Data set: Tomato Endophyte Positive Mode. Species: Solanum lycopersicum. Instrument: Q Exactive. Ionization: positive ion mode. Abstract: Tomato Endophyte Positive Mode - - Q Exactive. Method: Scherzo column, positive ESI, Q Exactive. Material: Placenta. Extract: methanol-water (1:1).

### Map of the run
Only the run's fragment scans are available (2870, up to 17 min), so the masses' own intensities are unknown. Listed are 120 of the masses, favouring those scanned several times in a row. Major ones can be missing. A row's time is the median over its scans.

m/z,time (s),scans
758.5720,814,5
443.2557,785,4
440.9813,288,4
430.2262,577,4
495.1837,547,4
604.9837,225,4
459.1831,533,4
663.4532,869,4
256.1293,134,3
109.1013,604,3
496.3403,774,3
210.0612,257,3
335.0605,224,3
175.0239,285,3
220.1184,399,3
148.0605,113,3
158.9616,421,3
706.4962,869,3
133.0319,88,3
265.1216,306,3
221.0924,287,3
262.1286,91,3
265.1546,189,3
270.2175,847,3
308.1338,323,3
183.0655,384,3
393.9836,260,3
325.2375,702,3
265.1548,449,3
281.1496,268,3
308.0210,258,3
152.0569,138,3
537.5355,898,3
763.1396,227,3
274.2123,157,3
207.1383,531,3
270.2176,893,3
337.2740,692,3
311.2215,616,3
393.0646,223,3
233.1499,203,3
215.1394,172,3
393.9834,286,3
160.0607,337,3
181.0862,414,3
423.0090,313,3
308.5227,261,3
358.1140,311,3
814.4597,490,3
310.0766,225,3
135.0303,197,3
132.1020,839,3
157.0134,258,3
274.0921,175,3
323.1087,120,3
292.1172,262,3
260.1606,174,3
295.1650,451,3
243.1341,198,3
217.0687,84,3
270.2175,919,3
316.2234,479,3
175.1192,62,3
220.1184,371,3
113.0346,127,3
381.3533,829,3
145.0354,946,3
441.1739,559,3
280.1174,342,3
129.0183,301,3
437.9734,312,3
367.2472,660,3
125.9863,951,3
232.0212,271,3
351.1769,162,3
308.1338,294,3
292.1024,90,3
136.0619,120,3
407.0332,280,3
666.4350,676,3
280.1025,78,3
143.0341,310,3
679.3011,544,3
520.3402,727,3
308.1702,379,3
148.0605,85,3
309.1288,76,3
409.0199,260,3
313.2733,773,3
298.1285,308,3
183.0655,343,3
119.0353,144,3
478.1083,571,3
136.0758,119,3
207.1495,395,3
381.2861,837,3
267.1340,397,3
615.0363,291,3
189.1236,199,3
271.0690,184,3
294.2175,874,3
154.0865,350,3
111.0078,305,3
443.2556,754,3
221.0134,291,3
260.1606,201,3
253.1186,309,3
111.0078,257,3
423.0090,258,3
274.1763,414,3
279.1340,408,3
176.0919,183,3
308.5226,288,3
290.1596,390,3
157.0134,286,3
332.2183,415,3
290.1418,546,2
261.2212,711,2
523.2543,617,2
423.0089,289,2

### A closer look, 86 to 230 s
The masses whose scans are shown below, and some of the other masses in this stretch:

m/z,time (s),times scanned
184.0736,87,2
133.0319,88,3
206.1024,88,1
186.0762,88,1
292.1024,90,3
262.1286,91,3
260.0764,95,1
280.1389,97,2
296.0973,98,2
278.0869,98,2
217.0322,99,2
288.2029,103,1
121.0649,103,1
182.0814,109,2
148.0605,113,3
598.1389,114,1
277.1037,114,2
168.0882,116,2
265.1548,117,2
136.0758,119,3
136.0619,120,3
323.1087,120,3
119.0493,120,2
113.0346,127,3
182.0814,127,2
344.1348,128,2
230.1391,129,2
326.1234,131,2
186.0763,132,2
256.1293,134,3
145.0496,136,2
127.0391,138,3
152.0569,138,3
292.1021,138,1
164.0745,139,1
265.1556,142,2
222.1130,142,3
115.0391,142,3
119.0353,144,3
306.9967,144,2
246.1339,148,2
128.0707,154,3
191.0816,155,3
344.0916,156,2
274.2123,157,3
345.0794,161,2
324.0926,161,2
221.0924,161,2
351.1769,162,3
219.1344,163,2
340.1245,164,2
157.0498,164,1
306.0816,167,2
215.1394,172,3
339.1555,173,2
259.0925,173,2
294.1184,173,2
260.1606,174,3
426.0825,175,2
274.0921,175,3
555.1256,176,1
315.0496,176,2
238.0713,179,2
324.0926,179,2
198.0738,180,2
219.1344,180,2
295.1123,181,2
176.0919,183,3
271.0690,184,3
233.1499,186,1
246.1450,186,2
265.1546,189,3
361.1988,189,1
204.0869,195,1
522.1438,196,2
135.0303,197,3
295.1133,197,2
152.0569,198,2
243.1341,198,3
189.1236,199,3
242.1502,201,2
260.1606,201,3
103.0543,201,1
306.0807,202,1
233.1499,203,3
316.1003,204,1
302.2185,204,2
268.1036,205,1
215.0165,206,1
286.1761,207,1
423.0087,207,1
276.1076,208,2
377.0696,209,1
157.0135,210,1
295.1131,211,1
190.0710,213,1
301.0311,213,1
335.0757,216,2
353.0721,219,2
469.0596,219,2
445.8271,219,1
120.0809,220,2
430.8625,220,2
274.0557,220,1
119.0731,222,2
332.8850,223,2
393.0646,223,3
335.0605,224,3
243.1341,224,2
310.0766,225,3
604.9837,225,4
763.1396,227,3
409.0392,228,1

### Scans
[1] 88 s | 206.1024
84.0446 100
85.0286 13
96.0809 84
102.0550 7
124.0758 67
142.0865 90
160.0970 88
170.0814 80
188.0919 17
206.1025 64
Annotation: Ion C8H16NO5+, likely [M+H]+ of C8H15NO5; structure open. (p = 0.99). Likely class: Carboxylic acids and derivatives.
Annotated peaks: 206.1025 C8H16NO5+ (precursor); 188.0919 C8H14NO4+ (H2O lost); 170.0814 C8H12NO3+ (2 H2O lost); 160.0970 C7H14NO3+ (CH2O2 lost); 142.0865 C7H12NO2+ (CH2O2 + H2O lost); 124.0758 C7H10NO+; 102.0550 C4H8NO2+; 96.0809 C6H10N+; 85.0286 C4H5O2+; 84.0446 C4H6NO+

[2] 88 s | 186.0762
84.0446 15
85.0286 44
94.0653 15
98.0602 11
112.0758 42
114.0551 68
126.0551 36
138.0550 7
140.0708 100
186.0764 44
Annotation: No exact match. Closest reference: Monomethyl glutaric acid, COC(=O)CCCC(=O)O ([M+H-H2O]+ 129.0546), shifted by +57.0215 (+C2H3NO). That gives C8H12NO4+. The link is tentative.
Annotated peaks: 186.0764 C8H12NO4+ (precursor); 140.0708 C7H10NO2+ (CH2O2 lost); 138.0550 C7H8NO2+ (CH4O2 lost); 126.0551 C6H8NO2+ (C2H4O2 lost); 114.0551 C5H8NO2+ (C3H4O2 lost); 112.0758 C6H10NO+ (C2H2O3 lost); 85.0286 C4H5O2+

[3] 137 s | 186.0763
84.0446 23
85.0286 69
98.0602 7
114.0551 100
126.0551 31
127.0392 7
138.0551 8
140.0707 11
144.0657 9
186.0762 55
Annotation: The ion is C8H12NO4+. (p = 1.00).
Annotated peaks: 186.0762 C8H12NO4+ (precursor); 144.0657 C6H10NO3+ (C2H2O lost); 140.0707 C7H10NO2+ (CH2O2 lost); 138.0551 C7H8NO2+ (CH4O2 lost); 127.0392 C6H7O3+ (C2H5NO lost); 126.0551 C6H8NO2+ (C2H4O2 lost); 114.0551 C5H8NO2+ (C3H4O2 lost); 98.0602 C5H8NO+ (C3H4O3 lost); 85.0286 C4H5O2+; 84.0446 C4H6NO+

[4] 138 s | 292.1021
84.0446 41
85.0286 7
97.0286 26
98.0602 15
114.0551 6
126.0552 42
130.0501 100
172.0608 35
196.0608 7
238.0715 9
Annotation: The ion is C11H18NO8+. (p = 0.96).
Annotated peaks: 238.0715 C11H12NO5+ (3 H2O lost); 196.0608 C9H10NO4+; 172.0608 C7H10NO4+; 130.0501 C5H8NO3+; 126.0552 C6H8NO2+; 114.0551 C5H8NO2+; 98.0602 C5H8NO+; 97.0286 C5H5O2+; 85.0286 C4H5O2+; 84.0446 C4H6NO+

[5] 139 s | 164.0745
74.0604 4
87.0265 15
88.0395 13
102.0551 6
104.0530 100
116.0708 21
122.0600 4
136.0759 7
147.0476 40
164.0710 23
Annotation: The ion is C6H14NO2S+. (p = 1.00). Likely class: Carboxylic acids and derivatives.
Annotated peaks: 147.0476 C6H11O2S+ (NH3 lost); 116.0708 C5H10NO2+ (CH4S lost); 104.0530 C4H10NS+ (C2H4O2 lost); 102.0551 C4H8NO2+ (C2H6S lost); 88.0395 C3H6NO2+ (C3H8S lost); 87.0265 C4H7S+ (C2H7NO2 lost)

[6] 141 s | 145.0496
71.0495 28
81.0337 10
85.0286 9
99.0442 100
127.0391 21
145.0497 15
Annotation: The ion is C6H9O4+. (p = 1.00).
Annotated peaks: 145.0497 C6H9O4+ (precursor); 127.0391 C6H7O3+ (H2O lost); 99.0442 C5H7O2+ (CH2O2 lost); 85.0286 C4H5O2+ (C2H4O2 lost); 81.0337 C5H5O+ (CH2O2 + H2O lost); 71.0495 C4H7O+ (C2H2O3 lost)

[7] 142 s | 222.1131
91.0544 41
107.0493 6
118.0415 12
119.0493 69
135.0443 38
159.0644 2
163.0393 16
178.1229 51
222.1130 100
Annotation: The ion is C12H16NO3+. (p = 1.00).
Annotated peaks: 222.1130 C12H16NO3+ (precursor); 178.1229 C11H16NO+ (CO2 lost); 163.0393 C9H7O3+ (C3H9N lost); 135.0443 C8H7O2+ (C4H9NO lost); 119.0493 C8H7O+; 118.0415 C8H6O+•; 107.0493 C7H7O+; 91.0544 C7H7+

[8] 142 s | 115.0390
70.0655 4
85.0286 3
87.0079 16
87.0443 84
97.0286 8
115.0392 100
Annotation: The ion is C5H7O3+. (p = 1.00).
Annotated peaks: 115.0392 C5H7O3+ (precursor); 97.0286 C5H5O2+ (H2O lost); 87.0443 C4H7O2+ (CO lost); 87.0079 C3H3O3+ (C2H4 lost); 85.0286 C4H5O2+ (CH2O lost)

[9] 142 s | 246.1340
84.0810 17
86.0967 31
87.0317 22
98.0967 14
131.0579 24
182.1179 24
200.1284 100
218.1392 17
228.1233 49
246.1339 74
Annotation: The ion is C11H20NO5+. (p = 1.00). Likely class: Carboxylic acids and derivatives.
Annotated peaks: 246.1339 C11H20NO5+ (precursor); 228.1233 C11H18NO4+ (H2O lost); 218.1392 C10H20NO4+ (CO lost); 200.1284 C10H18NO3+ (CH2O2 lost); 182.1179 C10H16NO2+ (CH2O2 + H2O lost); 98.0967 C6H12N+; 86.0967 C5H12N+; 84.0810 C5H10N+

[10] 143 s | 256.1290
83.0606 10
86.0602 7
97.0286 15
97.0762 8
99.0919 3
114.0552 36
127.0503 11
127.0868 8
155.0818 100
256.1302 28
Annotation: The ion is C11H18N3O4+. (p = 0.96). Likely class: Carboxylic acids and derivatives.
Annotated peaks: 256.1302 C11H18N3O4+ (precursor); 155.0818 C7H11N2O2+; 127.0868 C6H11N2O+; 127.0503 C5H7N2O2+; 114.0552 C5H8NO2+; 97.0762 C5H9N2+; 97.0286 C5H5O2+; 86.0602 C4H8NO+; 83.0606 C4H7N2+

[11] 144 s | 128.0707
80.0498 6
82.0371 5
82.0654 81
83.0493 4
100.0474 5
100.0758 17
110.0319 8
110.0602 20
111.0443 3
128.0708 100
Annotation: The ion is C6H10NO2+. (p = 1.00).
Annotated peaks: 128.0708 C6H10NO2+ (precursor); 110.0602 C6H8NO+ (H2O lost); 100.0758 C5H10NO+ (CO lost); 83.0493 C5H7O+ (CH3NO lost); 82.0654 C5H8N+ (CH2O2 lost); 80.0498 C5H6N+ (CH4O2 lost)

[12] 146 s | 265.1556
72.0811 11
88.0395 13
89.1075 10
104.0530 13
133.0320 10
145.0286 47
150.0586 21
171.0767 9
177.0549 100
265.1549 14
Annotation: [M+H]+ of C14H20N2O3. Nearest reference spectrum Feruloylputrescine, C(=Cc1ccc(O)c(OC)c1)C(=O)NCCCCN; the fit is partial, so an isomer is as likely. Compound class: Cinnamic acids and derivatives.
Annotated peaks: 265.1549 C14H21N2O3+ (precursor); 177.0549 C10H9O3+ (C4H12N2 lost); 145.0286 C9H5O2+; 89.1075 C4H13N2+; 72.0811 C4H10N+

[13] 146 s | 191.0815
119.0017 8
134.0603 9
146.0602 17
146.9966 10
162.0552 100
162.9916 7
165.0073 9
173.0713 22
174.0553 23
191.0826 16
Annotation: The ion is C10H11N2O2+. (p = 1.00).
Annotated peaks: 191.0826 C10H11N2O2+ (precursor); 174.0553 C10H8NO2+ (NH3 lost); 173.0713 C10H9N2O+ (H2O lost); 162.0552 C9H8NO2+ (CH3N lost); 146.0602 C9H8NO+ (CH3NO lost); 134.0603 C8H8NO+ (C2H3NO lost)

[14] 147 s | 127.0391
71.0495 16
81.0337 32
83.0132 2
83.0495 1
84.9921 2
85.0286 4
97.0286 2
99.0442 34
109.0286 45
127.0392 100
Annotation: The ion is C6H7O3+. (p = 1.00).
Annotated peaks: 127.0392 C6H7O3+ (precursor); 109.0286 C6H5O2+ (H2O lost); 99.0442 C5H7O2+ (CO lost); 97.0286 C5H5O2+ (CH2O lost); 85.0286 C4H5O2+ (C2H2O lost); 81.0337 C5H5O+ (CH2O2 lost); 71.0495 C4H7O+ (C2O2 lost)

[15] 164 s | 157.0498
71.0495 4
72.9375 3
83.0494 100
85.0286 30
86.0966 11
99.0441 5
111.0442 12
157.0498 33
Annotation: Neutral losses: CH2O2 to 111.0442, C2H2O3 to 83.0494. Low-mass fragments fit 111.0442 C6H7O2+, 85.0286 C4H5O2+, 83.0494 C5H7O+. No formula scored well. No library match.

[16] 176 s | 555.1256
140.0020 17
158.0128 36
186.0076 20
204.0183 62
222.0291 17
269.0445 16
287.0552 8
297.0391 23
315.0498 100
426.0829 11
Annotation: Neutral losses: C5H7NO3 to 426.0829. Tentative formulas, best first: C18H29N4O12P2+ 0.12. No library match.

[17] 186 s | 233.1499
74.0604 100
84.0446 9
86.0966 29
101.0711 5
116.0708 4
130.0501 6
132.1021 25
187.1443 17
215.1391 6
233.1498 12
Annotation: Ion C10H21N2O4+, likely [M+H]+ of C10H20N2O4; structure open. (p = 0.97). Likely class: Carboxylic acids and derivatives.
Annotated peaks: 233.1498 C10H21N2O4+ (precursor); 215.1391 C10H19N2O3+ (H2O lost); 187.1443 C9H19N2O2+ (CH2O2 lost); 132.1021 C6H14NO2+; 130.0501 C5H8NO3+; 116.0708 C5H10NO2+; 101.0711 C4H9N2O+; 86.0966 C5H12N+; 84.0446 C4H6NO+; 74.0604 C3H8NO+

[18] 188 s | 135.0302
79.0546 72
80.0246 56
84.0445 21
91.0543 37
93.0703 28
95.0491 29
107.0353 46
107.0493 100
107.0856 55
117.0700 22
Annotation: The ion is C5H3N4O+. This scan alone may not settle the call. Some main peaks are unassigned, so the spectrum may be mixed.

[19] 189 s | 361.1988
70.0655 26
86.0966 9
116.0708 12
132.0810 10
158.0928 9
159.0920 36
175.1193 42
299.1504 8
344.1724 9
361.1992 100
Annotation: [M+H]+ of C17H24N6O3; a weak lead is tryptophylarginine, NC(N)=NCCCC(NC(=O)C(N)Cc1c[nH]c2ccccc12)C(=O)O or something close to it. (p = 0.56). Likely class: Carboxylic acids and derivatives.
Annotated peaks: 361.1992 C17H25N6O3+ (precursor); 344.1724 C17H22N5O3+ (NH3 lost); 299.1504 C16H19N4O2+ (CH6N2O lost); 175.1193 C6H15N4O2+; 159.0920 C10H11N2+; 158.0928 C6H12N3O2+; 132.0810 C9H10N+; 116.0708 C5H10NO2+; 86.0966 C5H12N+; 70.0655 C4H8N+

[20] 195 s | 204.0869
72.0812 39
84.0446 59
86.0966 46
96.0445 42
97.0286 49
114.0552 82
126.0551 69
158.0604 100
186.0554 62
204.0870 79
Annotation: The ion is C8H14NO5+. (p = 1.00). Likely class: Organooxygen compounds.
Annotated peaks: 204.0870 C8H14NO5+ (precursor); 126.0551 C6H8NO2+ (C2H6O3 lost); 114.0552 C5H8NO2+ (C3H6O3 lost); 97.0286 C5H5O2+; 96.0445 C5H6NO+; 86.0966 C5H12N+; 84.0446 C4H6NO+; 72.0812 C4H10N+

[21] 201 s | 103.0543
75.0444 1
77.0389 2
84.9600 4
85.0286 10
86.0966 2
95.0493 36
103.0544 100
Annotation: Tentative composition C8H7+. This scan alone may not settle the call.

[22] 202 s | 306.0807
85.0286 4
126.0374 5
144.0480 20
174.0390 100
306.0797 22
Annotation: Tentative composition C10H13N5NaO5+. Another ion of the same compound would help confirm this. (p = 0.52).
Annotated peaks: 306.0797 C10H13N5NaO5+ (precursor); 174.0390 C5H5N5NaO+

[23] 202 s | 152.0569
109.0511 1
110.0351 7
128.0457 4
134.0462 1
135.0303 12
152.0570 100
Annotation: [M+H]+ of guanine (C5H5N5O); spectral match. Nc1nc(=O)c2[nH]cnc2[nH]1. Compound class: Imidazopyrimidines.
Annotated peaks: 152.0570 C5H6N5O+ (precursor); 135.0303 C5H3N4O+ (NH3 lost); 134.0462 C5H4N5+ (H2O lost); 110.0351 C4H4N3O+ (CH2N2 lost); 109.0511 C4H5N4+ (HNCO lost)

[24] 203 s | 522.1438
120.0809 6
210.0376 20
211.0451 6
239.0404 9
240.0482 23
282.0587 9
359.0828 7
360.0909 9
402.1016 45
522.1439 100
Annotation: Neutral losses: C6H10O5 to 360.0909. Tentative formulas, best first: C18H29NNaO15+ 0.51. If right, neutral C18H29NO15, [M+Na]+. If C18H29NNaO15+: fragment formulas: 402.1016 C14H21NNaO11+, 360.0909 C12H19NNaO10+, 359.0828 C11H19O13+, 282.0587 C10H13NNaO7+, 240.0482 C8H11NNaO6+, 239.0404 C7H11O9+, 211.0451 C6H11O8+, 210.0376 C7H9NNaO5+, 120.0809 C8H10N+. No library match.

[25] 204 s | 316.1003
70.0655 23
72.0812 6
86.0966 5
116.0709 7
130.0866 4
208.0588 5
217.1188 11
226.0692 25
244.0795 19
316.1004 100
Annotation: Likely N-Acetylmuramic Acid, CC(=O)NC1C(O)OC(CO)C(O)C1OC(C)C(=O)O or a close isomer (C11H19NO8, [M+Na]+). (p = 0.82). Likely class: Organooxygen compounds.
Possible structures for C11H19NO8 [M+Na]+ (probability): N-Acetylmuramic Acid, CC(=O)NC1C(O)OC(CO)C(O)C1OC(C)C(=O)O 0.62; CC(=O)NC1C(O)OC(CO)C(O)C1OC(=O)C(C)O 0.04; 2-Acetamido-4-O-(1-carboxyethyl)-2-deoxyglucose, CC(=O)NC1C(O)OC(CO)C(OC(C)C(=O)O)C1O 0.04; not listed 0.30
Annotated peaks: 316.1004 C11H19NNaO8+ (precursor); 244.0795 C8H15NNaO6+ (C3H4O2 lost); 226.0692 C8H13NNaO5+ (C3H6O3 lost); 208.0588 C8H11NNaO4+; 130.0866 C6H12NO2+; 116.0709 C5H10NO2+; 86.0966 C5H12N+; 72.0812 C4H10N+; 70.0655 C4H8N+

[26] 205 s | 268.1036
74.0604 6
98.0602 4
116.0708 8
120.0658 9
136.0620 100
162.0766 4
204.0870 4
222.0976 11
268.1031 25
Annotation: Tentative composition C9H18NO8+. This scan alone may not settle the call. Some main peaks are unassigned, so the spectrum may be mixed.

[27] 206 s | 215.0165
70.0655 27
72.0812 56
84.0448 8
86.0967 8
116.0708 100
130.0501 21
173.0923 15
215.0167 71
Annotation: No formula scored well. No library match.

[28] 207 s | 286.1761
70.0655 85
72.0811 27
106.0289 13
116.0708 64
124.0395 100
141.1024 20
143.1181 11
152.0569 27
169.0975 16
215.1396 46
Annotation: [M+H]+ of C13H23N3O4; a weak lead is Ala-Pro-Val, CC(N)C(=O)N1CCCC1C(=O)NC(C(=O)O)C(C)C or something close to it. This scan alone may not settle the call. (p = 0.57).
Annotated peaks: 215.1396 C10H19N2O3+ (C3H5NO lost); 169.0975 C8H13N2O2+; 143.1181 C7H15N2O+; 141.1024 C7H13N2O+; 124.0395 C6H6NO2+; 116.0708 C5H10NO2+; 106.0289 C6H4NO+; 72.0811 C4H10N+; 70.0655 C4H8N+

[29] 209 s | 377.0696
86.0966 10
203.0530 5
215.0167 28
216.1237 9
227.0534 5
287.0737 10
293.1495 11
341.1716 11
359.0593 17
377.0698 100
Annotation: Neutral losses: H2O to 359.0593, C6H10O5 to 215.0167. Low-mass fragments fit 86.0966 C5H12N+. No formula scored well. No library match.

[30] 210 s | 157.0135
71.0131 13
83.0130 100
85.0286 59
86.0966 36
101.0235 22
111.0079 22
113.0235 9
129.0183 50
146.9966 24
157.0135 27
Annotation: Neutral losses: CO to 129.0183, CH2O2 to 111.0079, C2H2O3 to 83.0130, C3H2O3 to 71.0131. Low-mass fragments fit 113.0235 C5H5O3+, 111.0079 C5H3O3+, 101.0235 C4H5O3+, 85.0286 C4H5O2+, 83.0130 C4H3O2+, 71.0131 C3H3O2+. No formula scored well. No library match.

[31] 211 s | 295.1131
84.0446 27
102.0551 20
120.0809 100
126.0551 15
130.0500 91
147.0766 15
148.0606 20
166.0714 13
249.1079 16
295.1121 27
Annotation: Tentative composition C10H19N2O8+. (p = 0.72). Likely class: Carboxylic acids and derivatives.
Annotated peaks: 295.1121 C10H19N2O8+ (precursor); 249.1079 C9H17N2O6+ (CH2O2 lost); 166.0714 C5H12NO5+; 148.0606 C5H10NO4+; 147.0766 C5H11N2O3+; 130.0500 C5H8NO3+; 126.0551 C6H8NO2+; 120.0809 C8H10N+; 102.0551 C4H8NO2+; 84.0446 C4H6NO+

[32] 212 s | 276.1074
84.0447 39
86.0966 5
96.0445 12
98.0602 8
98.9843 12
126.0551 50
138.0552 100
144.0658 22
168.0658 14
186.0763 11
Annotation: Tentatively N-Acetylmuramic Acid, CC(=O)NC1C(O)OC(CO)C(O)C1OC(C)C(=O)O (C11H19NO8, [M+H-H2O]+). (p = 0.66). Likely class: Organooxygen compounds.
Possible structures (probability): N-Acetylmuramic Acid, CC(=O)NC1C(O)OC(CO)C(O)C1OC(C)C(=O)O as [M+H-H2O]+ 0.66; CC(O)=NC1C2OCC(O2)C(O)C1OC(C)C(=O)O as [M+H]+ 0.13; not listed 0.21
Annotated peaks: 186.0763 C8H12NO4+ (C3H6O3 lost); 168.0658 C8H10NO3+; 144.0658 C6H10NO3+; 138.0552 C7H8NO2+; 126.0551 C6H8NO2+; 98.0602 C5H8NO+; 96.0445 C5H6NO+; 86.0966 C5H12N+; 84.0447 C4H6NO+

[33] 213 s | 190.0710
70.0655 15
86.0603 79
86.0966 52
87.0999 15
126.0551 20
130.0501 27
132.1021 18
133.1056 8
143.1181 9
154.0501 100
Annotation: Ion C7H12NO5+, likely [M+H]+ of C7H11NO5; structure open. (p = 0.82).
Annotated peaks: 154.0501 C7H8NO3+ (2 H2O lost); 130.0501 C5H8NO3+ (C2H4O2 lost); 126.0551 C6H8NO2+ (CH2O2 + H2O lost); 86.0603 C4H8NO+; 70.0655 C4H8N+

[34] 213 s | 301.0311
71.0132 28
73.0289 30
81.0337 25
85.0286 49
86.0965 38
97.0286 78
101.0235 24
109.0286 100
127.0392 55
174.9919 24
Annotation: Low-mass fragments fit 127.0392 C6H7O3+, 109.0286 C6H5O2+, 101.0235 C4H5O3+, 97.0286 C5H5O2+, 86.0965 C5H12N+, 85.0286 C4H5O2+, 81.0337 C5H5O+, 73.0289 C3H5O2+, 71.0132 C3H3O2+. Tentative formulas, best first: C11H13N2O4S2+ 0.38. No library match.

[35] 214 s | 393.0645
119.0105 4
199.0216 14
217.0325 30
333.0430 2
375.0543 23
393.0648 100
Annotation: Likely Digalacturonate, O=C(O)C1OC(OC2C(C(=O)O)OC(O)C(O)C2O)C(O)C(O)C1O or a close isomer (C12H18O13, [M+Na]+). (p = 0.70).
Annotated peaks: 393.0648 C12H18NaO13+ (precursor); 375.0543 C12H16NaO12+ (H2O lost); 333.0430 C10H14NaO11+ (C2H4O2 lost); 217.0325 C6H10NaO7+; 199.0216 C6H8NaO6+; 119.0105 C5H4NaO2+

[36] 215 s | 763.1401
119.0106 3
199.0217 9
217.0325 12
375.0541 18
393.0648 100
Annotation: Appears at about the same time as scan 35, and the two masses fit one molecule, C12H18O13, as [M+Na]+ there and [2M+Na]+ here. The ion is then C24H36NaO26+.
Annotated peaks: 393.0648 C12H18NaO13+; 375.0541 C12H16NaO12+; 217.0325 C6H10NaO7+; 199.0217 C6H8NaO6+

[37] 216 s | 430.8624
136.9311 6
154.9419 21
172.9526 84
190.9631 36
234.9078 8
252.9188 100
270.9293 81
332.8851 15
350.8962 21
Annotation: Reads as inorganic or metal-containing ion. (p = 0.80)

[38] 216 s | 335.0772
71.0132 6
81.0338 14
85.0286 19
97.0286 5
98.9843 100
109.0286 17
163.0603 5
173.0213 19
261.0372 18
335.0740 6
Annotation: Low-mass fragments fit 109.0286 C6H5O2+, 85.0286 C4H5O2+, 81.0338 C5H5O+, 71.0132 C3H3O2+. Tentative formulas, best first: C11H20NaO8S+ 0.18. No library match.

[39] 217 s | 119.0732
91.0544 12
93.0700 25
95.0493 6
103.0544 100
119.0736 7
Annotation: Low-mass fragments fit 103.0544 C8H7+, 91.0544 C7H7+. No formula scored well. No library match.

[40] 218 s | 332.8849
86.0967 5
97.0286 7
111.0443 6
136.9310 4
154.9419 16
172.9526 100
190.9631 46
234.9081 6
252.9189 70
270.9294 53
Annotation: Reads as inorganic or metal-containing ion. (p = 0.80)

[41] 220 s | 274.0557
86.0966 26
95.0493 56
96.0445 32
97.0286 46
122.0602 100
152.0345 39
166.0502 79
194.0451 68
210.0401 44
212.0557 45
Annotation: Tentative composition C10H12NO8+. (p = 0.50).
Annotated peaks: 212.0557 C9H10NO5+ (CH2O3 lost); 210.0401 C9H8NO5+ (CH2O2 + H2O lost); 194.0451 C9H8NO4+ (CH4O4 lost); 166.0502 C8H8NO3+; 152.0345 C7H6NO3+; 122.0602 C7H8NO+; 97.0286 C5H5O2+; 96.0445 C5H6NO+; 95.0493 C6H7O+

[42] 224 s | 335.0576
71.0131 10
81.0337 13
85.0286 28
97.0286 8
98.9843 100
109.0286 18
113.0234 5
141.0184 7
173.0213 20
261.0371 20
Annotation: Low-mass fragments fit 113.0234 C5H5O3+, 109.0286 C6H5O2+, 97.0286 C5H5O2+, 85.0286 C4H5O2+, 81.0337 C5H5O+, 71.0131 C3H3O2+. No formula scored well. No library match.

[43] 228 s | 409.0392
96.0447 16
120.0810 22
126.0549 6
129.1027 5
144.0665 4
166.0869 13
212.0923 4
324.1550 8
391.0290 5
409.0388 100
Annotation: Neutral losses: H2O to 391.0290. Tentative formulas, best first: C11H14N4O11P+ 0.62; C17H18BrN2O5+ 0.30. If right, neutral C11H13N4O11P, [M+H]+. If C11H14N4O11P+: fragments: 391.0290 C11H12N4O10P+, 212.0923 C10H14NO4+, 166.0869 C9H12NO2+, 144.0665 C6H10NO3+, 126.0549 C6H8NO2+, 120.0810 C8H10N+, 96.0447 C5H6NO+. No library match.

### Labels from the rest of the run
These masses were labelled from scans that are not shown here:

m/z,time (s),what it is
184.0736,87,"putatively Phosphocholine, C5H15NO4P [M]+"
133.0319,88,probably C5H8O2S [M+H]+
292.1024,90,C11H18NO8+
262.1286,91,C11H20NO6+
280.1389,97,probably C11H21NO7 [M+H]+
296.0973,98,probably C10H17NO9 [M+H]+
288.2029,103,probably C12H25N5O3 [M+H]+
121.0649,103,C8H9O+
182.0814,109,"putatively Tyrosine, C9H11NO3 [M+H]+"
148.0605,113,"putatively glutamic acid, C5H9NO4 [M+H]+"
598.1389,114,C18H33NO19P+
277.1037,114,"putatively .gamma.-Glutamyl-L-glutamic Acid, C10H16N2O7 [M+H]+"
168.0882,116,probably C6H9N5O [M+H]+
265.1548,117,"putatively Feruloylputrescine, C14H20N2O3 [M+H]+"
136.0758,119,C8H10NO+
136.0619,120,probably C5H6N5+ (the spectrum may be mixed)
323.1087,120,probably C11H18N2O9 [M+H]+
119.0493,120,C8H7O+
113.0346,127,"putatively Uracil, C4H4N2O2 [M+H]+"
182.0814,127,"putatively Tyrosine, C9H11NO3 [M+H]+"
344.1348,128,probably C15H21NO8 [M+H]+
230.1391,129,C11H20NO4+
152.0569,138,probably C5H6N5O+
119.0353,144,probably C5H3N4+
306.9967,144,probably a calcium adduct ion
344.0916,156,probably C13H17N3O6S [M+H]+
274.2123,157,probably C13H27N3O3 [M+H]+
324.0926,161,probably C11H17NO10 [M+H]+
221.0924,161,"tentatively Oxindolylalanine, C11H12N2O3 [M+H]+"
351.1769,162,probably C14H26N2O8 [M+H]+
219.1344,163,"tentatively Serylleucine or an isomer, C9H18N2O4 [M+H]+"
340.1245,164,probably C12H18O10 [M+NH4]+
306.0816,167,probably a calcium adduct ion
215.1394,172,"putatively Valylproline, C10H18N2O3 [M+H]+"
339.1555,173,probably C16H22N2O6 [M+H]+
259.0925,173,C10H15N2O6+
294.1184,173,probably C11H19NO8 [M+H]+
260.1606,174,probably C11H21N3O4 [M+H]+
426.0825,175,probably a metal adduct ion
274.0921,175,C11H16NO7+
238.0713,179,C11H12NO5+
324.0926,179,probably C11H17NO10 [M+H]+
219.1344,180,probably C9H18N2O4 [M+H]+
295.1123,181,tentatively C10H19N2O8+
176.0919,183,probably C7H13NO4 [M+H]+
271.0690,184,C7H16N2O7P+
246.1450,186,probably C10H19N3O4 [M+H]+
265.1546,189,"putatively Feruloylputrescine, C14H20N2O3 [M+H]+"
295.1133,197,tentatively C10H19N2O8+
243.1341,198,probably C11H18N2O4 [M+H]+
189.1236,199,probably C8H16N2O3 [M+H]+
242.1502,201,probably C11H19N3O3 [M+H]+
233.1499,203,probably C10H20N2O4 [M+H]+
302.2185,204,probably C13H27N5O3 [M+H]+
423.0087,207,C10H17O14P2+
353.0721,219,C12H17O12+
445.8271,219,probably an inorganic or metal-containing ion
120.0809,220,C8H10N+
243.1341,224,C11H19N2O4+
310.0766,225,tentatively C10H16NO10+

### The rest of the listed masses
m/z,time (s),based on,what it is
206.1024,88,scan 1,probably C8H15NO5 [M+H]+
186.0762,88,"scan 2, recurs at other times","C8H12NO4+ (perhaps background, or a peak's tail)"
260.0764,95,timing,probably [M+H-2H2O]+ of the molecule that gives 296.0973 (C10H17NO9)
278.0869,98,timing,probably [M+H-H2O]+ of the molecule that gives 296.0973 (C10H17NO9)
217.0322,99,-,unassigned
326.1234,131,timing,probably [M+H-H2O]+ of the molecule that gives 344.1348 (C15H21NO8)
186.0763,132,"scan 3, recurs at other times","C8H12NO4+ (perhaps background, or a peak's tail)"
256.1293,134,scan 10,C11H18N3O4+
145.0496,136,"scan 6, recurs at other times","C6H9O4+ (perhaps background, or a peak's tail)"
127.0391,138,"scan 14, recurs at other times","C6H7O3+ (perhaps background, or a peak's tail)"
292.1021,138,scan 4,C11H18NO8+
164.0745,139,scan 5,C6H14NO2S+
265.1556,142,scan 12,"tentatively Feruloylputrescine or an isomer, C14H20N2O3 [M+H]+"
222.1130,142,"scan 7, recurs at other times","C12H16NO3+ (perhaps background, or a peak's tail)"
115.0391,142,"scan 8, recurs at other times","C5H7O3+ (perhaps background, or a peak's tail)"
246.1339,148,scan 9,C11H20NO5+
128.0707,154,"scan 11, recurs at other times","C6H10NO2+ (perhaps background, or a peak's tail)"
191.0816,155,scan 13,C10H11N2O2+
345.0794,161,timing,probably [M+Na]+ of the molecule that gives 340.1245 (C12H18O10)
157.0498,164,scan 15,unassigned
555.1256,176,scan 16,unassigned
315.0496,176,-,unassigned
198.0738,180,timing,probably [M+Na]+ of the molecule that gives 176.0919 (C7H13NO4)
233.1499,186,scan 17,probably C10H20N2O4 [M+H]+
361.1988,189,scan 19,"tentatively tryptophylarginine or an isomer, C17H24N6O3 [M+H]+"
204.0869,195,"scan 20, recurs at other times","C8H14NO5+ (perhaps background, or a peak's tail)"
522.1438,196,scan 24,unassigned
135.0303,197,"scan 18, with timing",probably [M+H-NH3]+ of the molecule that gives 152.0569 (putatively guanine)
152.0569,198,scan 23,"putatively guanine, C5H5N5O [M+H]+"
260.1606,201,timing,probably [M+NH4]+ of the molecule that gives 243.1341 (C11H18N2O4)
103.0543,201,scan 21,tentatively C8H7+
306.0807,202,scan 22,tentatively C10H13N5NaO5+
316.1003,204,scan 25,"likely N-Acetylmuramic Acid or an isomer, C11H19NO8 [M+Na]+"
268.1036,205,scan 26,tentatively C9H18NO8+ (the spectrum may be mixed)
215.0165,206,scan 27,unassigned
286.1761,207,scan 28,"tentatively Ala-Pro-Val or an isomer, C13H23N3O4 [M+H]+"
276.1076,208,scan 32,"tentatively N-Acetylmuramic Acid, C11H19NO8 [M+H-H2O]+"
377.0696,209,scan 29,unassigned
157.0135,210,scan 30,unassigned
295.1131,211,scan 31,tentatively C10H19N2O8+
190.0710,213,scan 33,probably C7H11NO5 [M+H]+
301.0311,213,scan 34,unassigned
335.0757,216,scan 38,unassigned
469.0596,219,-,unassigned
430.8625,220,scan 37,probably an inorganic or metal-containing ion
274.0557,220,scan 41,tentatively C10H12NO8+
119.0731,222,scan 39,unassigned
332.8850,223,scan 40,probably an inorganic or metal-containing ion
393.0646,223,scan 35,"likely Digalacturonate or an isomer, C12H18O13 [M+Na]+"
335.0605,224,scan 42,unassigned
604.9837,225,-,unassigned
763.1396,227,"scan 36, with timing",probably [2M+Na]+ of the molecule that gives 393.0646 (likely Digalacturonate or an isomer)
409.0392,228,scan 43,unassigned

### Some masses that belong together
- At 98 s, 3 masses probably come from one molecule, C10H17NO9: 296.0973 [M+H]+, 278.0869 [M+H-H2O]+ and 260.0764 [M+H-2H2O]+.
- At 128 s, 2 masses probably come from one molecule, C15H21NO8: 344.1348 [M+H]+ and 326.1234 [M+H-H2O]+.
- At 164 s, 2 masses probably come from one molecule, C12H18O10: 340.1245 [M+NH4]+ and 345.0794 [M+Na]+.
- At 183 s, 2 masses probably come from one molecule, C7H13NO4: 176.0919 [M+H]+ and 198.0738 [M+Na]+.
- At 198 s, 2 masses probably come from one molecule, putatively guanine (C5H5N5O): 152.0569 [M+H]+ and 135.0303 [M+H-NH3]+.
- At 198 s, 2 masses probably come from one molecule, C11H18N2O4: 243.1341 [M+H]+ and 260.1606 [M+NH4]+.
- At 223 s, 2 masses probably come from one molecule, likely Digalacturonate or an isomer (C12H18O13): 393.0646 [M+Na]+ and 763.1396 [2M+Na]+.